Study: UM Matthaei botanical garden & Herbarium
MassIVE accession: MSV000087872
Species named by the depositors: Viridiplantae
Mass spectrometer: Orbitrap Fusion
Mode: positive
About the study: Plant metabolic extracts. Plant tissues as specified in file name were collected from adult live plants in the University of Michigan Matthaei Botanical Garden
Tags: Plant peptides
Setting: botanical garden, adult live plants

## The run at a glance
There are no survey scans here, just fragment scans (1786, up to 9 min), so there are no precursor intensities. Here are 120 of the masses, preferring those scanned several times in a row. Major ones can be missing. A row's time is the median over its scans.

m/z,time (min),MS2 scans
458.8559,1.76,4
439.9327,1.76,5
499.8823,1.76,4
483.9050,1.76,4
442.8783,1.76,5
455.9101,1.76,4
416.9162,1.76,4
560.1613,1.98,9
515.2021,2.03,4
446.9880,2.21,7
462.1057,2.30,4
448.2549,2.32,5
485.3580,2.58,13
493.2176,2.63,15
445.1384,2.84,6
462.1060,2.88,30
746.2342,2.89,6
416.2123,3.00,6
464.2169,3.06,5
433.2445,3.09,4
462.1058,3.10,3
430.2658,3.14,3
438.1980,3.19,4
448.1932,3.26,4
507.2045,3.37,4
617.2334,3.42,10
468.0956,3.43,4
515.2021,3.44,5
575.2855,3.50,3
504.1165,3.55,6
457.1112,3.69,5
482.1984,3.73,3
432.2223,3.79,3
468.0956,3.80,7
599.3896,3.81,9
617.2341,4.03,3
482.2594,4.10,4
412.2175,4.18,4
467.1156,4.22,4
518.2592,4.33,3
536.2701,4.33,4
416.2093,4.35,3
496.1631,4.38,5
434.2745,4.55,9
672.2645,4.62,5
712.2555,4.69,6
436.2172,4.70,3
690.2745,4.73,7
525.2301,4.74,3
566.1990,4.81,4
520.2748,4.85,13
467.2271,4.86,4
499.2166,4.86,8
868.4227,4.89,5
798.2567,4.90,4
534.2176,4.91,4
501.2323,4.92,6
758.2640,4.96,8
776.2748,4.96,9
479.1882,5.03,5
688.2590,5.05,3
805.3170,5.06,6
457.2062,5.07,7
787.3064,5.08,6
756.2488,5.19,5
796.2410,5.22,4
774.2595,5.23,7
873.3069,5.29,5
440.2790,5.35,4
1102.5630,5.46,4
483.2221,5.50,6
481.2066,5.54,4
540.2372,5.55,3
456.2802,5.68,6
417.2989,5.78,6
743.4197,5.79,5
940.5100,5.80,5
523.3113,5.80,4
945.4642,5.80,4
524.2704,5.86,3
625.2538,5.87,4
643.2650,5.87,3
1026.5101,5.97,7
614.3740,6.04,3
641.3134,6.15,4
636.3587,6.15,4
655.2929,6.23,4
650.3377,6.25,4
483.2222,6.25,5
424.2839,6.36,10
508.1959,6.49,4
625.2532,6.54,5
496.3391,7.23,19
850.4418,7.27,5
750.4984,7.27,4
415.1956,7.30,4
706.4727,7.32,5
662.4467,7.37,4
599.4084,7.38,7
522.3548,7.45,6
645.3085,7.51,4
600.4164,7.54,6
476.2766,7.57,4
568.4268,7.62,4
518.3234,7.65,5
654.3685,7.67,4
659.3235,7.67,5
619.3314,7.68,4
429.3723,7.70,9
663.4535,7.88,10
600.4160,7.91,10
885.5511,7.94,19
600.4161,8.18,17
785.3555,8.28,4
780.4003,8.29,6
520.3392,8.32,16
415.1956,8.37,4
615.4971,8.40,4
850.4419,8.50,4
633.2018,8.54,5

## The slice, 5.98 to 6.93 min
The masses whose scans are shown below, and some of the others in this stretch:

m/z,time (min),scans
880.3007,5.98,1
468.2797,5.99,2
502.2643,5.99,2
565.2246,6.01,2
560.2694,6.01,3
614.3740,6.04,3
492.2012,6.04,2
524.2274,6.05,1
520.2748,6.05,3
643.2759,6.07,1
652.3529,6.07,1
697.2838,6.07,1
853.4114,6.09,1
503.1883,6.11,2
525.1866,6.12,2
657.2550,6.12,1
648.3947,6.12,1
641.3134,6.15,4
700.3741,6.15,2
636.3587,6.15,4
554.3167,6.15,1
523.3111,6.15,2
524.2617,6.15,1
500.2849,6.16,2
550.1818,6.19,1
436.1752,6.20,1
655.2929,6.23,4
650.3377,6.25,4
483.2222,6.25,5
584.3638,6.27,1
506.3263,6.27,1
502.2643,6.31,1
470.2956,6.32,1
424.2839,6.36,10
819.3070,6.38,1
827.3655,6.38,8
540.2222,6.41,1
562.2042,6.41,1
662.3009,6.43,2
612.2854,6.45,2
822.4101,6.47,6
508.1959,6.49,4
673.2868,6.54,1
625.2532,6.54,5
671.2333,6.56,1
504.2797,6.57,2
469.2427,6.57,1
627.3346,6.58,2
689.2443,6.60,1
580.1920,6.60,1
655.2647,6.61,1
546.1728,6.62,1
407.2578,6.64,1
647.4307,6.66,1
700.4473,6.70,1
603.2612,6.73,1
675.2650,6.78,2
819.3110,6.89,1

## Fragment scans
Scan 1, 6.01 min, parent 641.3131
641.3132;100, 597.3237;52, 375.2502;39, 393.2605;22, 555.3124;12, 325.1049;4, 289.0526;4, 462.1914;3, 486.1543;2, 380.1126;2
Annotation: C30H50NaO13+; most likely C30H50O13 as [M+Na]+. No structure assigned.
Peak formulas, by exact mass: 289.0526 C9H14NaO9+; 375.2502 C21H36NaO4+; 393.2605 C21H38NaO5+; 555.3124 C27H48NaO10+ (C3H2O3 lost); 597.3237 C29H50NaO11+ (CO2 lost); 641.3132 C30H50NaO13+ (precursor)

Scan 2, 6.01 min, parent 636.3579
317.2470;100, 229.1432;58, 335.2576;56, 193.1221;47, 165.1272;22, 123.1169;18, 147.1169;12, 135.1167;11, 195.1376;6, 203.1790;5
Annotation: Elutes with scan 1, and together they fit one molecule, C30H50O13, as [M+Na]+ there and [M+NH4]+ here. That would make the ion C30H54NO13+.
Peak formulas, by exact mass: 123.1169 C9H15+; 135.1167 C10H15+; 147.1169 C11H15+; 165.1272 C11H17O+; 193.1221 C12H17O2+; 195.1376 C12H19O2+; 203.1790 C15H23+; 229.1432 C12H21O4+; 317.2470 C21H33O2+; 335.2576 C21H35O3+

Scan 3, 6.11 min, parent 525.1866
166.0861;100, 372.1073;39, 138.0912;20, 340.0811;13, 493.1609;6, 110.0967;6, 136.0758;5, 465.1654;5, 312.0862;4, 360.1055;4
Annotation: Best ion formula, uncertain: C27H29N2O9+.
Peak formulas, by exact mass: 110.0967 C7H12N+; 136.0758 C8H10NO+; 138.0912 C8H12NO+; 166.0861 C9H12NO2+; 312.0862 C17H14NO5+; 340.0811 C18H14NO6+; 372.1073 C19H18NO7+; 465.1654 C25H25N2O7+ (C2H4O2 lost); 493.1609 C26H25N2O8+ (CH4O lost)

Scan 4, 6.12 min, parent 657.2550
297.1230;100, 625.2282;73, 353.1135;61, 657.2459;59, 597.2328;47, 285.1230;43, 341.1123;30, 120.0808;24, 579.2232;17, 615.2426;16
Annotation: Precursor loses CH4O to 625.2282. By mass alone: 120.0808 C8H10N+. Ranked ion formulas (unconfirmed): C35H37N4O9+, score 0.10. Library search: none.

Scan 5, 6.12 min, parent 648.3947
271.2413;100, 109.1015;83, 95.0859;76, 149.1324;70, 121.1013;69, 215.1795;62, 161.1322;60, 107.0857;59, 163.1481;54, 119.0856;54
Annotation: Tentatively Lyciumoside I, C=CC(C)(CCC=C(C)CCC=C(C)CCC=C(C)COC1OC(CO)C(O)C(O)C1O)OC1OC(CO)C(O)C(O)C1O or a related isomer (C32H54O12, [M+NH4]+). Likely class: Prenol lipids.
Peak formulas, by exact mass: 95.0859 C7H11+; 107.0857 C8H11+; 109.1015 C8H13+; 119.0856 C9H11+; 121.1013 C9H13+; 149.1324 C11H17+; 161.1322 C12H17+; 163.1481 C12H19+; 215.1795 C16H23+; 271.2413 C20H31+

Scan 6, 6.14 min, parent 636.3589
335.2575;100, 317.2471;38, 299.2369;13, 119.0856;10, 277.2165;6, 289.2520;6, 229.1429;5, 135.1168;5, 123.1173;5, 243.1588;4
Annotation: Appears at about the same time as scan 1, and the two masses fit one molecule, C30H50O13, as [M+Na]+ there and [M+NH4]+ here. So this ion is probably C30H54NO13+.
Peak formulas, by exact mass: 119.0856 C9H11+; 123.1173 C9H15+; 135.1168 C10H15+; 229.1429 C12H21O4+; 243.1588 C13H23O4+; 277.2165 C18H29O2+; 289.2520 C20H33O+; 299.2369 C21H31O+; 317.2471 C21H33O2+; 335.2575 C21H35O3+

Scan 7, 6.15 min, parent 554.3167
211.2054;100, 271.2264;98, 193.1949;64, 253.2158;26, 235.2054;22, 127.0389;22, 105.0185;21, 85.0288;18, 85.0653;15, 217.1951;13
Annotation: C25H48NO12+; most likely C25H44O12 as [M+NH4]+. No structure assigned. Likely class: Fatty Acyls.
Peak formulas, by exact mass: 85.0288 C4H5O2+; 85.0653 C5H9O+; 105.0185 C3H5O4+; 127.0389 C6H7O3+; 193.1949 C14H25+; 211.2054 C14H27O+; 217.1951 C16H25+; 235.2054 C16H27O+; 253.2158 C16H29O2+; 271.2264 C16H31O3+

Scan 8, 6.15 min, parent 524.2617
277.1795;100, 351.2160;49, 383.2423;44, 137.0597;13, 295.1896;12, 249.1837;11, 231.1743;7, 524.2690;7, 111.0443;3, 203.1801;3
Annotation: Precursor loses C2H8NO4P to 383.2423. By mass alone: 137.0597 C8H9O2+. Formula: undetermined. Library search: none.

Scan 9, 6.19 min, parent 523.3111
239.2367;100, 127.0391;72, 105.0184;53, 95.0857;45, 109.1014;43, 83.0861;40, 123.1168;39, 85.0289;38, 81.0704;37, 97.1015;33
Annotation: C25H47O11+; most likely C25H46O11 as [M+H]+. No structure assigned.
Peak formulas, by exact mass: 81.0704 C6H9+; 83.0861 C6H11+; 85.0289 C4H5O2+; 95.0857 C7H11+; 97.1015 C7H13+; 105.0184 C3H5O4+; 109.1014 C8H13+; 123.1168 C9H15+; 127.0391 C6H7O3+; 239.2367 C16H31O+

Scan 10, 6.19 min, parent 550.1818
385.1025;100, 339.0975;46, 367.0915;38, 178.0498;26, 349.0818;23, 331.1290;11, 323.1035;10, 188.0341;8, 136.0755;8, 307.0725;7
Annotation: C28H28N3O9+; most likely C28H27N3O9 as [M+H]+. No structure assigned.
Peak formulas, by exact mass: 136.0755 C8H10NO+; 178.0498 C9H8NO3+; 188.0341 C10H6NO3+; 323.1035 C18H15N2O4+; 331.1290 C17H19N2O5+; 339.0975 C18H15N2O5+; 349.0818 C19H13N2O5+; 367.0915 C19H15N2O6+; 385.1025 C19H17N2O7+

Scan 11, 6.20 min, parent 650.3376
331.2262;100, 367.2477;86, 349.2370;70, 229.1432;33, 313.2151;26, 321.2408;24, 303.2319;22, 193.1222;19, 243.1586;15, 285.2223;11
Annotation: C30H52NO14+; most likely C30H48O14 as [M+NH4]+. No structure assigned.
Peak formulas, by exact mass: 193.1222 C12H17O2+; 229.1432 C12H21O4+; 243.1586 C13H23O4+; 303.2319 C20H31O2+; 331.2262 C21H31O3+; 349.2370 C21H33O4+; 367.2477 C21H35O5+

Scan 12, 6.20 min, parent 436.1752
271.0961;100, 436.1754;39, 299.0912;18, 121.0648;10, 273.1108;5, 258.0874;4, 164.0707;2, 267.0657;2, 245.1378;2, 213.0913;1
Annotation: Best ion formula, uncertain: C25H26NO6+.
Peak formulas, by exact mass: 121.0648 C8H9O+; 271.0961 C16H15O4+; 299.0912 C17H15O5+; 436.1754 C25H26NO6+ (precursor)

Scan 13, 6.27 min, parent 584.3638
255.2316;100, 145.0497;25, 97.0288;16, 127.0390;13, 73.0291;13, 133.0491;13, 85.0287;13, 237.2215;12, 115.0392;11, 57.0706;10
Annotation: Ranked ion formulas (unconfirmed): C27H54NO12+, score 0.53. The first would be C27H50O12 as [M+NH4]+. If C27H54NO12+: assigned ions: 255.2316 C16H31O2+, 237.2215 C16H29O+, 145.0497 C6H9O4+, 133.0491 C5H9O4+, 127.0390 C6H7O3+, 115.0392 C5H7O3+, 97.0288 C5H5O2+, 85.0287 C4H5O2+, 73.0291 C3H5O2+, 57.0706 C4H9+. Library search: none.

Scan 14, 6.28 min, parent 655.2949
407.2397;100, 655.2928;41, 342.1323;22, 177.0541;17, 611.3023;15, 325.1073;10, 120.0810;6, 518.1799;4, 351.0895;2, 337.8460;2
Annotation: Appears at about the same time as scan 11, and together they fit one molecule, C30H48O14, as [M+NH4]+ there and [M+Na]+ here. The ion is then C30H48NaO14+.
Peak formulas, by exact mass: 177.0541 C10H9O3+; 325.1073 C19H17O5+; 407.2397 C21H36NaO6+; 611.3023 C29H48NaO12+ (CO2 lost); 655.2928 C30H48NaO14+ (precursor)

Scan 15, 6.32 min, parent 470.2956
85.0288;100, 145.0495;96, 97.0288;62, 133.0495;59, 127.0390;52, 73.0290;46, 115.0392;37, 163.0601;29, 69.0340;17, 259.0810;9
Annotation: C21H44NO10+; most likely C21H40O10 as [M+NH4]+. No structure assigned. Likely class: Fatty Acyls.
Peak formulas, by exact mass: 69.0340 C4H5O+; 73.0290 C3H5O2+; 85.0288 C4H5O2+; 97.0288 C5H5O2+; 115.0392 C5H7O3+; 127.0390 C6H7O3+; 133.0495 C5H9O4+; 145.0495 C6H9O4+; 163.0601 C6H11O5+

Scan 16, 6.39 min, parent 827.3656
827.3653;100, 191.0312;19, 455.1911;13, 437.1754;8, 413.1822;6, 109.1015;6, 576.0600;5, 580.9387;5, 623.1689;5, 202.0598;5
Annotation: Ion formula C38H60NaO18+; adduct and structure open.
Peak formulas, by exact mass: 109.1015 C8H13+; 191.0312 C8H8NaO4+; 202.0598 C10H11NaO3+•; 437.1754 C29H25O4+; 455.1911 C22H31O10+; 827.3653 C38H60NaO18+ (precursor)

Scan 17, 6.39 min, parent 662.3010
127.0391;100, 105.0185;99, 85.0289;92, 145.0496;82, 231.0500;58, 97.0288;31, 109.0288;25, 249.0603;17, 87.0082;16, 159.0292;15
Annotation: C30H48NO15+; most likely C30H44O15 as [M+NH4]+. No structure assigned.
Peak formulas, by exact mass: 85.0289 C4H5O2+; 87.0082 C3H3O3+; 97.0288 C5H5O2+; 105.0185 C3H5O4+; 109.0288 C6H5O2+; 127.0391 C6H7O3+; 145.0496 C6H9O4+; 159.0292 C6H7O5+; 231.0500 C9H11O7+; 249.0603 C9H13O8+

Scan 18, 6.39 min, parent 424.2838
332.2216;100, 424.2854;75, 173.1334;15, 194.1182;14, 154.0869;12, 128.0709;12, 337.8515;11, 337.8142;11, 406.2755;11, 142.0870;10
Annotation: Ion formula C27H38NO3+; adduct and structure open.
Peak formulas, by exact mass: 128.0709 C6H10NO2+; 142.0870 C7H12NO2+; 154.0869 C8H12NO2+; 173.1334 C13H17+; 194.1182 C11H16NO2+; 332.2216 C20H30NO3+ (C7H8 lost); 424.2854 C27H38NO3+ (precursor)

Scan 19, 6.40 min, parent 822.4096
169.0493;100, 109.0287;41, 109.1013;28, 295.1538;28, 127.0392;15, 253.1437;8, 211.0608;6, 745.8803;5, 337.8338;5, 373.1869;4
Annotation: C38H64NO18+; most likely C38H60O18 as [M+NH4]+. No structure assigned.
Peak formulas, by exact mass: 109.0287 C6H5O2+; 109.1013 C8H13+; 127.0392 C6H7O3+; 169.0493 C8H9O4+; 211.0608 C10H11O5+; 253.1437 C14H21O4+; 295.1538 C16H23O5+

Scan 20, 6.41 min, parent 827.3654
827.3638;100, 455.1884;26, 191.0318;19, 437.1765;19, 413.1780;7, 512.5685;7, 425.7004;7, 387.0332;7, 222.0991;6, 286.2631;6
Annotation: Ion formula C38H60NaO18+; adduct and structure open.
Peak formulas, by exact mass: 191.0318 C8H8NaO4+; 413.1780 C18H30NaO9+; 455.1884 C20H32NaO10+; 827.3638 C38H60NaO18+ (precursor)

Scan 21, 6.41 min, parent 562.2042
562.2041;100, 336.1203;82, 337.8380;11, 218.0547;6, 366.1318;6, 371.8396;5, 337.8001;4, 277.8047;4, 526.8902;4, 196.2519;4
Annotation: Ranked ion formulas (unconfirmed): C29H33NNaO9+, score 0.12. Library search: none.

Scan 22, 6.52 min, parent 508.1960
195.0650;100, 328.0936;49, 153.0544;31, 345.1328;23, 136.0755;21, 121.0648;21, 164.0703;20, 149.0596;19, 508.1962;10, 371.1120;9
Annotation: Best ion formula, uncertain: C28H30NO8+.
Peak formulas, by exact mass: 121.0648 C8H9O+; 136.0755 C8H10NO+; 149.0596 C9H9O2+; 153.0544 C8H9O3+; 164.0703 C9H10NO2+; 195.0650 C10H11O4+; 328.0936 C18H16O6+•; 345.1328 C19H21O6+; 371.1120 C20H19O7+; 508.1962 C28H30NO8+ (precursor)

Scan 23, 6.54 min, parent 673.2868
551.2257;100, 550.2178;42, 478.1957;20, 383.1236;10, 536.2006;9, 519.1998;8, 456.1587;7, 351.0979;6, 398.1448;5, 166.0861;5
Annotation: C36H41N4O9+; most likely C36H40N4O9 as [M+H]+. No structure assigned. Likely class: Tetrapyrroles and derivatives.
Peak formulas, by exact mass: 166.0861 C9H12NO2+; 351.0979 C19H15N2O5+; 383.1236 C20H19N2O6+; 398.1448 C18H24NO9+; 478.1957 C26H28N3O6+; 550.2178 C29H32N3O8+

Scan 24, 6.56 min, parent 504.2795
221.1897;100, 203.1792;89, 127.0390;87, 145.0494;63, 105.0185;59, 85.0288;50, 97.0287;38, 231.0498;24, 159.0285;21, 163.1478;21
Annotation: C24H42NO10+; most likely C24H38O10 as [M+NH4]+. No structure assigned.
Peak formulas, by exact mass: 85.0288 C4H5O2+; 97.0287 C5H5O2+; 105.0185 C3H5O4+; 127.0390 C6H7O3+; 145.0494 C6H9O4+; 159.0285 C6H7O5+; 163.1478 C12H19+; 203.1792 C15H23+; 221.1897 C15H25O+; 231.0498 C9H11O7+

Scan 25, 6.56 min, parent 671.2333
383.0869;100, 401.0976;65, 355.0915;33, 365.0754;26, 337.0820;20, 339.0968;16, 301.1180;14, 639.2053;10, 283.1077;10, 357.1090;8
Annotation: Best ion formula, uncertain: C35H35N4O10+. Another ion of the same compound would help confirm this.
Peak formulas, by exact mass: 283.1077 C16H15N2O3+; 301.1180 C16H17N2O4+; 337.0820 C18H13N2O5+; 339.0968 C18H15N2O5+; 355.0915 C18H15N2O6+; 357.1090 C18H17N2O6+; 383.0869 C19H15N2O7+; 401.0976 C19H17N2O8+

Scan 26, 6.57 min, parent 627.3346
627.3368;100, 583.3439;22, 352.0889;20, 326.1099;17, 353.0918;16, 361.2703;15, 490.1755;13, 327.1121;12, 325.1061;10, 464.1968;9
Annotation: Best ion formula, uncertain: C30H52NaO12+. A better scan would help confirm this.

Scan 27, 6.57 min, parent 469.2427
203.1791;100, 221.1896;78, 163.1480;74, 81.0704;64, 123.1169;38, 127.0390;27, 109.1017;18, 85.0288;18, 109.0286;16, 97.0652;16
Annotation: Elutes with scan 24, and together they fit one molecule, C24H38O10, as [M+NH4]+ there and [M+H-H2O]+ here. That would make the ion C24H37O9+.
Peak formulas, by exact mass: 81.0704 C6H9+; 85.0288 C4H5O2+; 97.0652 C6H9O+; 109.0286 C6H5O2+; 109.1017 C8H13+; 123.1169 C9H15+; 127.0390 C6H7O3+; 163.1480 C12H19+; 203.1791 C15H23+; 221.1896 C15H25O+

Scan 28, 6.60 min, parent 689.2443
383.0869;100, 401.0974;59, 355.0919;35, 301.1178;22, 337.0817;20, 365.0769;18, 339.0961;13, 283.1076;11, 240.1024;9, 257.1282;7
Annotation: C35H37N4O11+; most likely C35H36N4O11 as [M+H]+. No structure assigned. Likely class: Tetrapyrroles and derivatives.
Peak formulas, by exact mass: 240.1024 C15H14NO2+; 257.1282 C15H17N2O2+; 283.1076 C16H15N2O3+; 301.1178 C16H17N2O4+; 337.0817 C18H13N2O5+; 355.0919 C18H15N2O6+; 365.0769 C19H13N2O6+; 383.0869 C19H15N2O7+; 401.0974 C19H17N2O8+

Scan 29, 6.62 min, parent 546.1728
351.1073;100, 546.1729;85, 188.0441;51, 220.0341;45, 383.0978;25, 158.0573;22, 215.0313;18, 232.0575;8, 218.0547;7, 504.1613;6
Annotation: Ranked ion formulas (unconfirmed): C28H29NNaO9+, score 0.23. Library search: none.

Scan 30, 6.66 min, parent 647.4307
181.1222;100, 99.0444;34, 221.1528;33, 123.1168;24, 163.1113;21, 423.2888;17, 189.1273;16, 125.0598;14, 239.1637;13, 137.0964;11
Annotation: By mass alone: 163.1113 C11H15O+, 137.0964 C9H13O+, 125.0598 C7H9O2+, 123.1168 C9H15+, 99.0444 C5H7O2+. Formula: undetermined. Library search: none.

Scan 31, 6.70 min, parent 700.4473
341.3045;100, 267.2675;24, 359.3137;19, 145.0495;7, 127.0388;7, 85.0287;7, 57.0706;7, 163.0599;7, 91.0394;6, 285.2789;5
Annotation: Best ion formula, uncertain: C33H66NO14+.
Peak formulas, by exact mass: 57.0706 C4H9+; 85.0287 C4H5O2+; 91.0394 C3H7O3+; 127.0388 C6H7O3+; 145.0495 C6H9O4+; 163.0599 C6H11O5+; 267.2675 C18H35O+; 285.2789 C18H37O2+; 341.3045 C21H41O3+

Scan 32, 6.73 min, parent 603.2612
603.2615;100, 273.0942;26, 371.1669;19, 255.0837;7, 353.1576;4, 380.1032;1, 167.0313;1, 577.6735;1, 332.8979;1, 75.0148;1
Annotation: Best ion formula, uncertain: C27H46NaO11S+. What was isolated is the M+2 isotope of that ion.

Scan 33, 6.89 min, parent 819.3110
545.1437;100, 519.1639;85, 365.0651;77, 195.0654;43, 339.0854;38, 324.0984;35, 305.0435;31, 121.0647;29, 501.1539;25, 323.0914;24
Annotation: By mass alone: 121.0647 C8H9O+. Formula: undetermined. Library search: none.

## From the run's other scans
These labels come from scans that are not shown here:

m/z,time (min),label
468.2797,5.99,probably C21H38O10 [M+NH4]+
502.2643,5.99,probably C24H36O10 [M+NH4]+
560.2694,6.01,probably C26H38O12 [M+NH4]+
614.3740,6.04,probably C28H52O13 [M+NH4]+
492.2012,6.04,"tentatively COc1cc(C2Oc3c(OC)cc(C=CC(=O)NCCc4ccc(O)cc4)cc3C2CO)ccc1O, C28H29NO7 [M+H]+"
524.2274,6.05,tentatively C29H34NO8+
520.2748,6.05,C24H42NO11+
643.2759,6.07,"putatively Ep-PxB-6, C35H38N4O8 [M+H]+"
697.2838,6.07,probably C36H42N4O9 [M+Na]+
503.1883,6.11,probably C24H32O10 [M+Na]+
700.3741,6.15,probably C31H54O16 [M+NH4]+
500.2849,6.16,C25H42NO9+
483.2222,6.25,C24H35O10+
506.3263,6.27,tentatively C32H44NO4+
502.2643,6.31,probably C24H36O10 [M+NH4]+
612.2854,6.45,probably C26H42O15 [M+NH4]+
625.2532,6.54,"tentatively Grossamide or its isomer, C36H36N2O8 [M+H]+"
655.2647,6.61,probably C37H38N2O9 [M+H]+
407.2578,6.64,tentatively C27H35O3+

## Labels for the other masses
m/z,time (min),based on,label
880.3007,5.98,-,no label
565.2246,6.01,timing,probably [M+Na]+ of the molecule that gives 560.2694 (C26H38O12)
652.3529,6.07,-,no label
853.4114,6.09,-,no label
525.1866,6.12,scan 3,tentatively C27H29N2O9+
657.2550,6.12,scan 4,no label
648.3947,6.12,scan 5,"tentatively Lyciumoside I or an isomer, C32H54O12 [M+NH4]+"
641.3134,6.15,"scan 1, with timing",probably [M+Na]+ of the molecule that gives 636.3587 (C30H50O13)
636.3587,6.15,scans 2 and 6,probably C30H50O13 [M+NH4]+
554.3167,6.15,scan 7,probably C25H44O12 [M+NH4]+
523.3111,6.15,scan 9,probably C25H46O11 [M+H]+
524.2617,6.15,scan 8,no label
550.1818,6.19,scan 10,probably C28H27N3O9 [M+H]+
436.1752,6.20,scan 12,tentatively C25H26NO6+
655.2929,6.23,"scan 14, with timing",probably [M+Na]+ of the molecule that gives 650.3377 (C30H48O14)
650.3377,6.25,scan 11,probably C30H48O14 [M+NH4]+
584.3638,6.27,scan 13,no label
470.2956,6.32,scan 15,probably C21H40O10 [M+NH4]+
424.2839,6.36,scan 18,C27H38NO3+
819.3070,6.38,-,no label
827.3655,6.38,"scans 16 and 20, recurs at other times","C38H60NaO18+ (perhaps background, or a peak's tail)"
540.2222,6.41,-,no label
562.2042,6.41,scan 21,no label
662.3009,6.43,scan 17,probably C30H44O15 [M+NH4]+
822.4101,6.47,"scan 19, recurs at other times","probably C38H60O18 [M+NH4]+ (perhaps background, or a peak's tail)"
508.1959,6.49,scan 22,tentatively C28H30NO8+
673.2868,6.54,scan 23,probably C36H40N4O9 [M+H]+
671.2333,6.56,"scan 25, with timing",probably [M+H-H2O]+ of the molecule that gives 689.2443 (C35H36N4O11)
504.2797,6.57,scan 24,probably C24H38O10 [M+NH4]+
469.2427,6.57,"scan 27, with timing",probably [M+H-H2O]+ of the molecule that gives 504.2797 (C24H38O10)
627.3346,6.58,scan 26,tentatively C30H52NaO12+
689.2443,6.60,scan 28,probably C35H36N4O11 [M+H]+
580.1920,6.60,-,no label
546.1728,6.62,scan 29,no label
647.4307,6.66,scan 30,no label
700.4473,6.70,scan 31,tentatively C33H66NO14+
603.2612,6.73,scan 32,perhaps an isotope peak of C27H46NaO11S+
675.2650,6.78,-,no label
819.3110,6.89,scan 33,no label

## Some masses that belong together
- At 6.01 min, 2 masses probably come from one molecule, C26H38O12: 560.2694 [M+NH4]+ and 565.2246 [M+Na]+.
- At 6.15 min, 2 masses probably come from one molecule, C30H50O13: 636.3587 [M+NH4]+ and 641.3134 [M+Na]+.
- At 6.25 min, 2 masses probably come from one molecule, C30H48O14: 650.3377 [M+NH4]+ and 655.2929 [M+Na]+.
- At 6.57 min, 2 masses probably come from one molecule, C24H38O10: 504.2797 [M+NH4]+ and 469.2427 [M+H-H2O]+.
- At 6.60 min, 2 masses probably come from one molecule, C35H36N4O11: 689.2443 [M+H]+ and 671.2333 [M+H-H2O]+.